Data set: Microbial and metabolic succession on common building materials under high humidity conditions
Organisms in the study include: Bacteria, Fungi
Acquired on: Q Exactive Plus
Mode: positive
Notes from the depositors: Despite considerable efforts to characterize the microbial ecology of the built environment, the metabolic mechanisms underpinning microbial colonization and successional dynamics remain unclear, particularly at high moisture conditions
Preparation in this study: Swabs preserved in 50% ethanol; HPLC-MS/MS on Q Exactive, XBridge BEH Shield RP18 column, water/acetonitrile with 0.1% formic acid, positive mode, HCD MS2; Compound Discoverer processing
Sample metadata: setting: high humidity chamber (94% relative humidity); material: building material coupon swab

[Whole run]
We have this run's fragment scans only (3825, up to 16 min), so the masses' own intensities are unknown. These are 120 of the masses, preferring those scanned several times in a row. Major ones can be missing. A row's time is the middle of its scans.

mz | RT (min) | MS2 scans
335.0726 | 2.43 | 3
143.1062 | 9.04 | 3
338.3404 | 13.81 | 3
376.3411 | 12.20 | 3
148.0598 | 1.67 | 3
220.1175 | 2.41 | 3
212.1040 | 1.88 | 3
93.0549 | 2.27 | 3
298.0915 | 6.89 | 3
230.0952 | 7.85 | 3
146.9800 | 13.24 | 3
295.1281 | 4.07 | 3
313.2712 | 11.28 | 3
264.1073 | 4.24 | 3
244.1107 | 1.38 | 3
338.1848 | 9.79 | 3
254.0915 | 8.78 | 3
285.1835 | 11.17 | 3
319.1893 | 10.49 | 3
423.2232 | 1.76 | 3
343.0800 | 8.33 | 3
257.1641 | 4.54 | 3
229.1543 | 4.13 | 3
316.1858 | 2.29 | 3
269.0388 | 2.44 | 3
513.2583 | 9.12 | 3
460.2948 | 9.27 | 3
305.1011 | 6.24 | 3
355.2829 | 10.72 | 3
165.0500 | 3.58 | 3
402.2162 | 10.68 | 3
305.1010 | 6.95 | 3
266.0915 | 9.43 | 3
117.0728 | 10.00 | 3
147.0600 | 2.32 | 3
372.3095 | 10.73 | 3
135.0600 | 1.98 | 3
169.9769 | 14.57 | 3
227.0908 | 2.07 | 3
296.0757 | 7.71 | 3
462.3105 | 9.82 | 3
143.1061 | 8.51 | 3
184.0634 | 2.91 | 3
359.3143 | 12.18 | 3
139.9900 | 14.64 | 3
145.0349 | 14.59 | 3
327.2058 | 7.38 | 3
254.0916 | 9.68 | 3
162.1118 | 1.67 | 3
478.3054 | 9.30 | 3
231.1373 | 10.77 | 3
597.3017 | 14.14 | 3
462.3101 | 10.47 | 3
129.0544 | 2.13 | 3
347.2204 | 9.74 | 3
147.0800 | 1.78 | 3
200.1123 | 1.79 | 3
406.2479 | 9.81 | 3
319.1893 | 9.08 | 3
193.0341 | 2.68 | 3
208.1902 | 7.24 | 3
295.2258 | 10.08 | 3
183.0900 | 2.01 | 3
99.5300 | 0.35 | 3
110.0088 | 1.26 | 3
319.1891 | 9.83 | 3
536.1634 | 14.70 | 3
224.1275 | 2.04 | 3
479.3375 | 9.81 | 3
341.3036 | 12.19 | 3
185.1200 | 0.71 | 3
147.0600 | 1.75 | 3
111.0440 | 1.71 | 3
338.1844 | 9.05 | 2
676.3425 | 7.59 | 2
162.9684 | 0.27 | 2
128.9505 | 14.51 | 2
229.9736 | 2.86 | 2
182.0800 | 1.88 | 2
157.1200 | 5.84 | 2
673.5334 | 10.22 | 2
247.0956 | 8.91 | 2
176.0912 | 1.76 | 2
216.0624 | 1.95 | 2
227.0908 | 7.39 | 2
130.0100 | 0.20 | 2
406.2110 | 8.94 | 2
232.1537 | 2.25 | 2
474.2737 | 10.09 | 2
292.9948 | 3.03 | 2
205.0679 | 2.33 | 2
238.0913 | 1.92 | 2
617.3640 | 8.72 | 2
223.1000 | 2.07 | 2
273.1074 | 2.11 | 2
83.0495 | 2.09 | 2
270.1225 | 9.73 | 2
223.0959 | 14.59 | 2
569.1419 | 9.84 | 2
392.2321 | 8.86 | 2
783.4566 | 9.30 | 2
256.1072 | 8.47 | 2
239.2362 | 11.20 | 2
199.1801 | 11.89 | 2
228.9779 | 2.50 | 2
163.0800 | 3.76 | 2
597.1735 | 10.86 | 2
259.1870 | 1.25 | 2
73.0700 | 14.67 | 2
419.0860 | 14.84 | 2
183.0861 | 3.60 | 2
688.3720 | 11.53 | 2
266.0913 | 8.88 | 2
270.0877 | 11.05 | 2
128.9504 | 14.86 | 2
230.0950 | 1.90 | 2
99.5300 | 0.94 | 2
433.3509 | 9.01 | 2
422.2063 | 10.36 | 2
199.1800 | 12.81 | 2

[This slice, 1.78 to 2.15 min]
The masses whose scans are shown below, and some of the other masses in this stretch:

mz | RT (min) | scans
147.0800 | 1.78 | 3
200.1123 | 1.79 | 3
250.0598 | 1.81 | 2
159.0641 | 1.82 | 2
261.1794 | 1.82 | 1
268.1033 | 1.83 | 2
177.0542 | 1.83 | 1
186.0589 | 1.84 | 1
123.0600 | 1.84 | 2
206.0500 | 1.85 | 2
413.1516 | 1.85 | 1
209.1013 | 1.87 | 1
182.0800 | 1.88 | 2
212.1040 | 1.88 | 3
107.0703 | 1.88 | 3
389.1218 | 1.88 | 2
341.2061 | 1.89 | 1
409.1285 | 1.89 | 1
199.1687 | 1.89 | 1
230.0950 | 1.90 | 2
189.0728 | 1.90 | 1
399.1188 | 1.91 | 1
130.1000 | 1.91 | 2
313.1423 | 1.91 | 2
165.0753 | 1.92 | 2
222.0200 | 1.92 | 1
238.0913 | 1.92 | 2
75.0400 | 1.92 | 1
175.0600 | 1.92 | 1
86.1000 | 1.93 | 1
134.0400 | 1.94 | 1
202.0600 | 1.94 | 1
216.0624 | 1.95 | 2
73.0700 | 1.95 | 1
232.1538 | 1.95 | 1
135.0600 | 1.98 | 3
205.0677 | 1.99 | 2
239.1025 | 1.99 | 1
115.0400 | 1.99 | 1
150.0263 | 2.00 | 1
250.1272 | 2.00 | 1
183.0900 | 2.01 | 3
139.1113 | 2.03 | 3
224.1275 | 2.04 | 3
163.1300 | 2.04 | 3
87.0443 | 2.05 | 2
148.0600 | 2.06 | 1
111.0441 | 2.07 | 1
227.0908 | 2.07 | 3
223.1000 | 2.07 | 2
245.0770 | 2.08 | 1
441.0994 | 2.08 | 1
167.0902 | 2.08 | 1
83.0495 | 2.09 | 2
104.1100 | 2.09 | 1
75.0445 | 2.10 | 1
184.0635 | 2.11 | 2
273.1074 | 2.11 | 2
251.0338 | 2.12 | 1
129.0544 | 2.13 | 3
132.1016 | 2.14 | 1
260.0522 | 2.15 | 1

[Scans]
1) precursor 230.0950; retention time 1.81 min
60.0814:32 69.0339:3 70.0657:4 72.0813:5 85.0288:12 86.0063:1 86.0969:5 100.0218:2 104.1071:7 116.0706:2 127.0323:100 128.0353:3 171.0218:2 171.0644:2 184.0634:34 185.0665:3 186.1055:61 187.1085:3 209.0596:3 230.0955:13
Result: Ion formula C9H16N3O2S+; adduct and structure open. Likely class: Carboxylic acids and derivatives.
Assigned peaks: 60.0814 C3H10N+; 70.0657 C4H8N+; 72.0813 C4H10N+; 85.0288 C4H5O2+; 86.0969 C5H12N+; 104.1071 C5H14NO+; 127.0323 C5H7N2S+; 186.1055 C8H16N3S+ (loss of CO2); 230.0955 C9H16N3O2S+ precursor

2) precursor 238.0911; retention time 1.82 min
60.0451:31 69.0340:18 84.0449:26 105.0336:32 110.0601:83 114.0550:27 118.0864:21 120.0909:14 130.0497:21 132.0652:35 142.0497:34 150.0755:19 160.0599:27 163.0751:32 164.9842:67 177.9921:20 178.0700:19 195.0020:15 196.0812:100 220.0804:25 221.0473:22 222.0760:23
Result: C8H16NO7+; most likely C8H15NO7 as [M+H]+. No structure assigned.
Assigned peaks: 60.0451 C2H6NO+; 69.0340 C4H5O+; 84.0449 C4H6NO+; 105.0336 C7H5O+; 110.0601 C6H8NO+; 114.0550 C5H8NO2+; 118.0864 C5H12NO2+; 130.0497 C5H8NO3+; 132.0652 C5H10NO3+; 142.0497 C6H8NO3+; 150.0755 C5H12NO4+ (loss of C3H4O3); 160.0599 C6H10NO4+ (loss of C2H6O3); 178.0700 C6H12NO5+ (loss of C2H4O2); 196.0812 C6H14NO6+ (loss of C2H2O)
Possible structures for C8H15NO7 [M+H]+ (probability): N-acetyl-glucosaminic acid, CC(=O)NC(C(=O)O)C(O)C(O)C(O)CO (18%); CC(=O)NC(CO)C(O)C(O)C(O)C(=O)O (in silico) (5%); not listed (77%)

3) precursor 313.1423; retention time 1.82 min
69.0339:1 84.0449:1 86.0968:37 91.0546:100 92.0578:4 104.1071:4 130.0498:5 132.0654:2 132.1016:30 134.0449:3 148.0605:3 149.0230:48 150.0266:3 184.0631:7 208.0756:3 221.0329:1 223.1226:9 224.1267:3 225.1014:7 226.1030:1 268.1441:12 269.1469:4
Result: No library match. Formula: undetermined. Low-mass fragments fit 91.0546 C7H7+, 86.0968 C5H12N+.

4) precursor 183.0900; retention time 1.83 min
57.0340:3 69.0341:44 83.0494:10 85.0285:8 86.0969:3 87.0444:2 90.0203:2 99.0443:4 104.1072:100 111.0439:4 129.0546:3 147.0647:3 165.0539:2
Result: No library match. Formula: undetermined. Low-mass fragments fit 104.1072 C5H14NO+.

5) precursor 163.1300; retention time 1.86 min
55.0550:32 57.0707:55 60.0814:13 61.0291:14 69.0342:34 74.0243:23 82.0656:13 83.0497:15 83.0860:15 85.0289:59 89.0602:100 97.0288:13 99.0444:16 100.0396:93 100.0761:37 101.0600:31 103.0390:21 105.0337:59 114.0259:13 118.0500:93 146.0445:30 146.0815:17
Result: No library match. Formula: undetermined. Low-mass fragments fit 89.0602 C4H9O2+.

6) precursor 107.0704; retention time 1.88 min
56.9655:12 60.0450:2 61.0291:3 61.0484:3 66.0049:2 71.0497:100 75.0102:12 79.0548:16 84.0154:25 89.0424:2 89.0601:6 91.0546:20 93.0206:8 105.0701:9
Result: C4H11O3+; most likely C4H10O3 as [M+H]+. No structure assigned. Likely class: Organooxygen compounds.
Assigned peaks: 71.0497 C4H7O+ (loss of 2 H2O); 89.0601 C4H9O2+ (loss of H2O)
Possible structures for C4H10O3 [M+H]+ (probability): Diethylene glycol, OCCOCCO (40%); 1,2,4-Butanetriol, OCCC(O)CO (12%); 1-Deoxy-threitol, CC(O)C(O)CO (8%); 3-methoxypropane-1,2-diol, COCC(O)CO (3%); not listed (37%)

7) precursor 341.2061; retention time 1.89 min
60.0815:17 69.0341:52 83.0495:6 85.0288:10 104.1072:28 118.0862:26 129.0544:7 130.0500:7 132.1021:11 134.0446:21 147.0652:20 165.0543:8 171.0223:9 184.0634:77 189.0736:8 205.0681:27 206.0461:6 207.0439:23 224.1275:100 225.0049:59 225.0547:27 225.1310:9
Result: Best ion formula, uncertain: C17H29N2O5+.
Assigned peaks: 60.0815 C3H10N+; 69.0341 C4H5O+; 83.0495 C5H7O+; 85.0288 C4H5O2+; 104.1072 C5H14NO+; 118.0862 C5H12NO2+; 129.0544 C6H9O3+; 130.0500 C5H8NO3+; 132.1021 C6H14NO2+; 134.0446 C4H8NO4+; 147.0652 C6H11O4+; 165.0543 C9H9O3+; 184.0634 C11H8N2O+•; 224.1275 C12H18NO3+

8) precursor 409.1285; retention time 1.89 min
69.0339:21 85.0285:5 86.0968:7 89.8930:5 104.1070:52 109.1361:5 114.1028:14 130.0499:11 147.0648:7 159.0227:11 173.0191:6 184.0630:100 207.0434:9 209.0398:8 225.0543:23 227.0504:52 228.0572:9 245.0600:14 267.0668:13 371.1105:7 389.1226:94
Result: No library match. Formula: undetermined. Neutral losses: HF to 389.1226. Low-mass fragments fit 130.0499 C5H8NO3+, 104.1070 C5H14NO+, 86.0968 C5H12N+, 85.0285 C4H5O2+, 69.0339 C4H5O+.

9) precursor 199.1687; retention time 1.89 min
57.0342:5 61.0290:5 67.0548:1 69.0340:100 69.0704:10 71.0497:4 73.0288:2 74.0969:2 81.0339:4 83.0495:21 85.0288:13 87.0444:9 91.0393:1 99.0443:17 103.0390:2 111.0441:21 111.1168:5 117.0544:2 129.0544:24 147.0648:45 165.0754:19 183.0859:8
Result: Ion formula C12H23O2+; adduct and structure open.
Assigned peaks: 57.0342 C3H5O+; 61.0290 C2H5O2+; 69.0340 C4H5O+; 69.0704 C5H9+; 81.0339 C5H5O+; 83.0495 C5H7O+; 85.0288 C4H5O2+; 87.0444 C4H7O2+; 99.0443 C5H7O2+; 111.1168 C8H15+ (loss of C4H8O2)

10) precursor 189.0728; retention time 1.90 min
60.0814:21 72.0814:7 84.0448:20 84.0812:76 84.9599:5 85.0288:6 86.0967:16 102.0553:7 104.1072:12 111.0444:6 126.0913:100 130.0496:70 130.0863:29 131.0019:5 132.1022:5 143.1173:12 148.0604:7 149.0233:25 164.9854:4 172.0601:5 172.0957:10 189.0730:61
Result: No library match. Formula: undetermined. Low-mass fragments fit 130.0496 C5H8NO3+.

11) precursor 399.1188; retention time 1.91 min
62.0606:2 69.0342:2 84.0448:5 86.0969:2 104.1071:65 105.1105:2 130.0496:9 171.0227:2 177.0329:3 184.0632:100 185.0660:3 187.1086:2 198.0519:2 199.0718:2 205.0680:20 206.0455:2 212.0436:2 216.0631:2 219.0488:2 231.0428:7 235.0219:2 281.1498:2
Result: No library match. Candidate ion formulas, none certain: C15H24N2NaO7S+ 0.14. Low-mass fragments fit 130.0496 C5H8NO3+, 104.1071 C5H14NO+, 84.0448 C4H6NO+.

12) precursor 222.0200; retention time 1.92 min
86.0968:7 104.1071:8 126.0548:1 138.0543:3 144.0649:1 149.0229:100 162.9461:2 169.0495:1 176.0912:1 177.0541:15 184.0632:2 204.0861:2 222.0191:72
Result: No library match. Formula: undetermined.

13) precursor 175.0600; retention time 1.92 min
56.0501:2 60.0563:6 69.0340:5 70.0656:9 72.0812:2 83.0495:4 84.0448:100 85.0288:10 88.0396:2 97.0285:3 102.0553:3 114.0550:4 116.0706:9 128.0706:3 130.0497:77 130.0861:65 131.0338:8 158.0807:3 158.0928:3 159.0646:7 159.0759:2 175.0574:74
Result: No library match. Formula: undetermined. Low-mass fragments fit 130.0497 C5H8NO3+, 85.0288 C4H5O2+, 84.0448 C4H6NO+, 70.0656 C4H8N+, 69.0340 C4H5O+.

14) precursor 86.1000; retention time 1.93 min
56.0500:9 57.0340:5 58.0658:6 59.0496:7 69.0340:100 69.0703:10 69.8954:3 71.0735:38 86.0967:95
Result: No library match. Formula: undetermined.

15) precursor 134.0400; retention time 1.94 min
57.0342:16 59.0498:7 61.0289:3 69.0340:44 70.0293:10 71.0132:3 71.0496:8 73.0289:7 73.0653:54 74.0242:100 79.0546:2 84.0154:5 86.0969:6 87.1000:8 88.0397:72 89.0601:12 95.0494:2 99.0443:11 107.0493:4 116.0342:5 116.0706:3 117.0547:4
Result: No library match. Formula: undetermined. Low-mass fragments fit 89.0601 C4H9O2+, 73.0653 C4H9O+, 73.0289 C3H5O2+, 71.0496 C4H7O+, 70.0293 C3H4NO+, 59.0498 C3H7O+, 57.0342 C3H5O+.

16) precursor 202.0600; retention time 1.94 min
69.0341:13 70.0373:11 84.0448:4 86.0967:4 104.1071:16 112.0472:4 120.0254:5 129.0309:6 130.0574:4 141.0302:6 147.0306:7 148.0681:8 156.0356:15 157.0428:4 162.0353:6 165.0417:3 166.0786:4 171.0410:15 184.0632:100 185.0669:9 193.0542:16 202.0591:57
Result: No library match. Formula: undetermined. Low-mass fragments fit 69.0341 C4H5O+.

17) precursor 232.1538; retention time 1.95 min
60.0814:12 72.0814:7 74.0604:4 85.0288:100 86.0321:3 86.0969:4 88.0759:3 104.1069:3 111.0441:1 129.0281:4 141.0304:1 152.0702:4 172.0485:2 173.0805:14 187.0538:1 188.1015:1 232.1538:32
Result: CAR 4:0, C11H21NO4, [M+H]+; acylcarnitine by its class-specific fragments.
Assigned peaks: 60.0814 C3H10N+; 72.0814 C4H10N+; 85.0288 C4H5O2+; 86.0969 C5H12N+; 173.0805 C8H13O4+ (loss of C3H9N); 232.1538 C11H22NO4+ precursor

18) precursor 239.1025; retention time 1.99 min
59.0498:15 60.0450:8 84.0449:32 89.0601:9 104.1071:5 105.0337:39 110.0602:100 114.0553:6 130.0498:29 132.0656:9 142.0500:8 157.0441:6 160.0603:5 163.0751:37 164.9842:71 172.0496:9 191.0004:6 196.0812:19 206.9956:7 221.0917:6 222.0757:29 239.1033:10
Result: C11H15N2O4+; most likely C11H14N2O4 as [M+H]+. No structure assigned. Likely class: Carboxylic acids and derivatives.
Assigned peaks: 59.0498 C3H7O+; 60.0450 C2H6NO+; 84.0449 C4H6NO+; 89.0601 C4H9O2+; 105.0337 C7H5O+; 110.0602 C6H8NO+; 114.0553 C5H8NO2+; 130.0498 C5H8NO3+; 132.0656 C5H10NO3+; 142.0500 C6H8NO3+ (loss of C5H7NO); 160.0603 C6H10NO4+ (loss of C5H5N); 163.0751 C10H11O2+ (loss of CH4N2O2); 221.0917 C11H13N2O3+ (loss of H2O); 222.0757 C11H12NO4+ (loss of NH3); 239.1033 C11H15N2O4+ precursor
Possible structures for C11H14N2O4 [M+H]+ (probability): 2-amino-5-(2-hydroxyanilino)-5-oxopentanoic acid, NC(CCC(=O)Nc1ccccc1O)C(=O)O (7%); gamma-Glutaminyl-4-hydroxybenzene, NC(CCC(=O)Nc1ccc(O)cc1)C(=O)O (6%); not listed (87%)

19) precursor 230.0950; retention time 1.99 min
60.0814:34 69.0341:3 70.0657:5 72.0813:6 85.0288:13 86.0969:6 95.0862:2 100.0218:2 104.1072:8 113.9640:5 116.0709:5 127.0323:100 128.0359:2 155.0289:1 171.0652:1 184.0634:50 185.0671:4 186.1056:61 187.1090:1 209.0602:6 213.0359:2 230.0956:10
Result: Ion formula C9H16N3O2S+; adduct and structure open. Likely class: Carboxylic acids and derivatives.
Assigned peaks: 60.0814 C3H10N+; 70.0657 C4H8N+; 72.0813 C4H10N+; 85.0288 C4H5O2+; 86.0969 C5H12N+; 104.1072 C5H14NO+; 113.9640 C3NO2S+; 116.0709 C5H10NO2+; 127.0323 C5H7N2S+; 186.1056 C8H16N3S+ (loss of CO2); 230.0956 C9H16N3O2S+ precursor

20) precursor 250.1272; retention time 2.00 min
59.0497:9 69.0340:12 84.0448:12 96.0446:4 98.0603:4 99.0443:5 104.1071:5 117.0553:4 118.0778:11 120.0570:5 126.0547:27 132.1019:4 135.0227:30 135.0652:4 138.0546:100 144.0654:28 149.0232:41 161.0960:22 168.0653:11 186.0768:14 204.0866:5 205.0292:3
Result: C10H20NO6+; most likely C10H19NO6 as [M+H]+. No structure assigned. Likely class: Organooxygen compounds.
Assigned peaks: 59.0497 C3H7O+; 69.0340 C4H5O+; 84.0448 C4H6NO+; 96.0446 C5H6NO+; 99.0443 C5H7O2+; 104.1071 C5H14NO+; 117.0553 C5H9O3+; 118.0778 C9H10+•; 126.0547 C6H8NO2+; 138.0546 C7H8NO2+; 144.0654 C6H10NO3+; 168.0653 C8H10NO3+; 186.0768 C8H12NO4+; 204.0866 C8H14NO5+ (loss of C2H6O)

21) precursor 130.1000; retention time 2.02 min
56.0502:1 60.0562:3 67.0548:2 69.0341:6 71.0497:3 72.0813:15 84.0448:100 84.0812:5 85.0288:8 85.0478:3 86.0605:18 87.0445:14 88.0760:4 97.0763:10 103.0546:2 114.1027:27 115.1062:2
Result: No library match. Formula: undetermined. Low-mass fragments fit 87.0445 C4H7O2+, 72.0813 C4H10N+, 69.0341 C4H5O+.

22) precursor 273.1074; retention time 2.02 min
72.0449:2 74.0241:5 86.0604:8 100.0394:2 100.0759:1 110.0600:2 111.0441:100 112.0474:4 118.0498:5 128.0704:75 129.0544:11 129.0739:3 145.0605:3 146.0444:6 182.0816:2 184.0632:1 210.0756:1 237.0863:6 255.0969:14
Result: C11H17N2O6+; most likely C11H16N2O6 as [M+H]+. No structure assigned.
Assigned peaks: 74.0241 C2H4NO2+; 86.0604 C4H8NO+; 111.0441 C6H7O2+; 118.0498 C4H8NO3+; 128.0704 C6H10NO2+; 129.0544 C6H9O3+; 146.0444 C5H8NO4+; 237.0863 C11H13N2O4+ (loss of 2 H2O); 255.0969 C11H15N2O5+ (loss of H2O)

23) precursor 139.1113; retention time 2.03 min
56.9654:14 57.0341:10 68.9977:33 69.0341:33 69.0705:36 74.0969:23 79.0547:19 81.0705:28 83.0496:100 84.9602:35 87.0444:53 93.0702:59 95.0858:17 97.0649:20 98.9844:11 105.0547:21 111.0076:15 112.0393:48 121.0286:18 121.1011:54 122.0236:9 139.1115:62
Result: Ion formula C9H15O+; adduct and structure open.
Assigned peaks: 57.0341 C3H5O+ (loss of C6H10); 69.0341 C4H5O+ (loss of C5H10); 69.0705 C5H9+ (loss of C4H6O); 79.0547 C6H7+ (loss of C3H8O); 81.0705 C6H9+ (loss of C3H6O); 83.0496 C5H7O+ (loss of C4H8); 93.0702 C7H9+ (loss of C2H6O); 95.0858 C7H11+ (loss of C2H4O); 97.0649 C6H9O+ (loss of C3H6); 121.1011 C9H13+ (loss of H2O); 139.1115 C9H15O+ precursor

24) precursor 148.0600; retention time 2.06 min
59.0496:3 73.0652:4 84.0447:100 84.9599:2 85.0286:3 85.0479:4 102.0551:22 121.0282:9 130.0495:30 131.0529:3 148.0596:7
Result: [M+H]+ of glutamic acid (C5H9NO4); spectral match. NC(CCC(=O)O)C(=O)O. Belongs to Carboxylic acids and derivatives.
Assigned peaks: 84.0447 C4H6NO+ (loss of CH2O2 + H2O); 85.0286 C4H5O2+ (loss of CH5NO2); 102.0551 C4H8NO2+ (loss of CH2O2); 130.0495 C5H8NO3+ (loss of H2O); 148.0596 C5H10NO4+ precursor

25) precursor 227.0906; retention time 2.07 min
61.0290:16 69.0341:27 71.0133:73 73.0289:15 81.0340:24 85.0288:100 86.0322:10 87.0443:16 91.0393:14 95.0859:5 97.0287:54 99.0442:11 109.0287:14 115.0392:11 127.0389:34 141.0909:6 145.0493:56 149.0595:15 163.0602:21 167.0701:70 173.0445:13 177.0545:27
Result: C11H15O5+; most likely C11H14O5 as [M+H]+. No structure assigned.
Assigned peaks: 61.0290 C2H5O2+; 69.0341 C4H5O+; 71.0133 C3H3O2+; 73.0289 C3H5O2+; 81.0340 C5H5O+; 85.0288 C4H5O2+; 87.0443 C4H7O2+; 91.0393 C3H7O3+; 95.0859 C7H11+; 97.0287 C5H5O2+; 99.0442 C5H7O2+; 109.0287 C6H5O2+; 115.0392 C5H7O3+; 127.0389 C6H7O3+; 141.0909 C8H13O2+ (loss of C3H2O3); 145.0493 C6H9O4+ (loss of C5H6O); 149.0595 C9H9O2+ (loss of C2H6O3); 163.0602 C6H11O5+ (loss of C5H4); 167.0701 C9H11O3+ (loss of C2H4O2); 173.0445 C7H9O5+ (loss of C4H6); 177.0545 C10H9O3+

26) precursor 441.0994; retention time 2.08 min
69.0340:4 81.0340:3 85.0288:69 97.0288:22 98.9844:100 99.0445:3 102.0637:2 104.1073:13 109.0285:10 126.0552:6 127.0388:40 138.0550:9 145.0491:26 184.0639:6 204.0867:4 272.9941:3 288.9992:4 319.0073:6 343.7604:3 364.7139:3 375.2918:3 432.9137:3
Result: C12H26O15P+; most likely C12H25O15P as [M+H]+. No structure assigned.
Assigned peaks: 69.0340 C4H5O+; 85.0288 C4H5O2+; 97.0288 C5H5O2+; 98.9844 H4O4P+; 109.0285 C6H5O2+; 127.0388 C6H7O3+; 145.0491 C6H9O4+

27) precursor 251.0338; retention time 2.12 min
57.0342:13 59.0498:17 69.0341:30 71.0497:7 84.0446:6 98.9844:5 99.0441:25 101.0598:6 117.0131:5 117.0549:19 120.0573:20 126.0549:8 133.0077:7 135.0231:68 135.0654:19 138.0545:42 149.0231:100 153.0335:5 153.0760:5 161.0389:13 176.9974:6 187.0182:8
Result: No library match. Formula: undetermined. Low-mass fragments fit 126.0549 C6H8NO2+, 117.0549 C5H9O3+, 101.0598 C5H9O2+, 99.0441 C5H7O2+, 84.0446 C4H6NO+, 71.0497 C4H7O+, 69.0341 C4H5O+, 59.0498 C3H7O+.

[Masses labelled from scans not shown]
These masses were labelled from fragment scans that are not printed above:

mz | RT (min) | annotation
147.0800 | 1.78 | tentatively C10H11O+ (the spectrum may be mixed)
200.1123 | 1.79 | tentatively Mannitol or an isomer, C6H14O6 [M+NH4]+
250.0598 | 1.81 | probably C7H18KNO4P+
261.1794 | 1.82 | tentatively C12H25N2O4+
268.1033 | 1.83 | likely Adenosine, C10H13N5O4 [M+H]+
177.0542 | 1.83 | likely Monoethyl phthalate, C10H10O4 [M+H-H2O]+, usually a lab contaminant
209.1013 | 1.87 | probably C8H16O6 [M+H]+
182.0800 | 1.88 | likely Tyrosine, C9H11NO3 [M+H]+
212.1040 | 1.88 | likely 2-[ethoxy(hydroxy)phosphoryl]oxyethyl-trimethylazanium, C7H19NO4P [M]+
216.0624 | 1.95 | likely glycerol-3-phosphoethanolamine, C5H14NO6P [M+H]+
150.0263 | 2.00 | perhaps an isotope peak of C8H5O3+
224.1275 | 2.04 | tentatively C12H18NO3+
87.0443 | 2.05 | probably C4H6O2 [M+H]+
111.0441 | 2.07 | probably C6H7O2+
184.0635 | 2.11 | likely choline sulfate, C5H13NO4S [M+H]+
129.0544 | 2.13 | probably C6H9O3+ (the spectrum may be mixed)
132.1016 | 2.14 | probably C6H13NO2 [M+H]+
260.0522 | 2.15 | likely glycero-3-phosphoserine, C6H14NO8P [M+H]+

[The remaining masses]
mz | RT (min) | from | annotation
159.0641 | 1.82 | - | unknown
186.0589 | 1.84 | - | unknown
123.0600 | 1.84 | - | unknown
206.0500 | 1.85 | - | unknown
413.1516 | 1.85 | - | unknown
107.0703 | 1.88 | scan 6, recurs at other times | probably C4H10O3 [M+H]+ (perhaps background, or a peak's tail)
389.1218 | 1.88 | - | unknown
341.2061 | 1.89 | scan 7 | tentatively C17H29N2O5+
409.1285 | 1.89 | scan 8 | unknown
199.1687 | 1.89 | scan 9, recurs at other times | C12H23O2+ (perhaps background, or a peak's tail)
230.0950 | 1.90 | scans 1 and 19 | C9H16N3O2S+
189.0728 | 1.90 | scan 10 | unknown
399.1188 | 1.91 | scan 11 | unknown
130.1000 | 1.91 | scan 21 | unknown
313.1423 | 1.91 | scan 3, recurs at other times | unknown (perhaps background, or a peak's tail)
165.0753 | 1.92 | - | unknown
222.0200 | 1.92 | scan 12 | unknown
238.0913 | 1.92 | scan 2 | probably C8H15NO7 [M+H]+
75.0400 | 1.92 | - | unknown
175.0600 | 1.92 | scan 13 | unknown
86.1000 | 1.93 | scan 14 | unknown
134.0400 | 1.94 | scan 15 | unknown
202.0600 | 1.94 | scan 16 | unknown
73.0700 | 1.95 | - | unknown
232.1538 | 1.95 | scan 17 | CAR 4:0, C11H21NO4 [M+H]+
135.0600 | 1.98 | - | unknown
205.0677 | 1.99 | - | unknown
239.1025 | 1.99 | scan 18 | probably C11H14N2O4 [M+H]+
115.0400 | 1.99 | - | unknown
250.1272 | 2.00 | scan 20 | probably C10H19NO6 [M+H]+
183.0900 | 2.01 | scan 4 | unknown
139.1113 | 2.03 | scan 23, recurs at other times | C9H15O+ (perhaps background, or a peak's tail)
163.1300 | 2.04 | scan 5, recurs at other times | unknown (perhaps background, or a peak's tail)
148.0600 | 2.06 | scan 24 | putatively glutamic acid, C5H9NO4 [M+H]+
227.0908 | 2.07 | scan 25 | probably C11H14O5 [M+H]+
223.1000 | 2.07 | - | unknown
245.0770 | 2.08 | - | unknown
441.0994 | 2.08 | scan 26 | probably C12H25O15P [M+H]+
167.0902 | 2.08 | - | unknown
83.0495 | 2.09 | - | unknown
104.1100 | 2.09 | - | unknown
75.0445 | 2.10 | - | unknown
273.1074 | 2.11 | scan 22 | probably C11H16N2O6 [M+H]+
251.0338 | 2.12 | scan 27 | unknown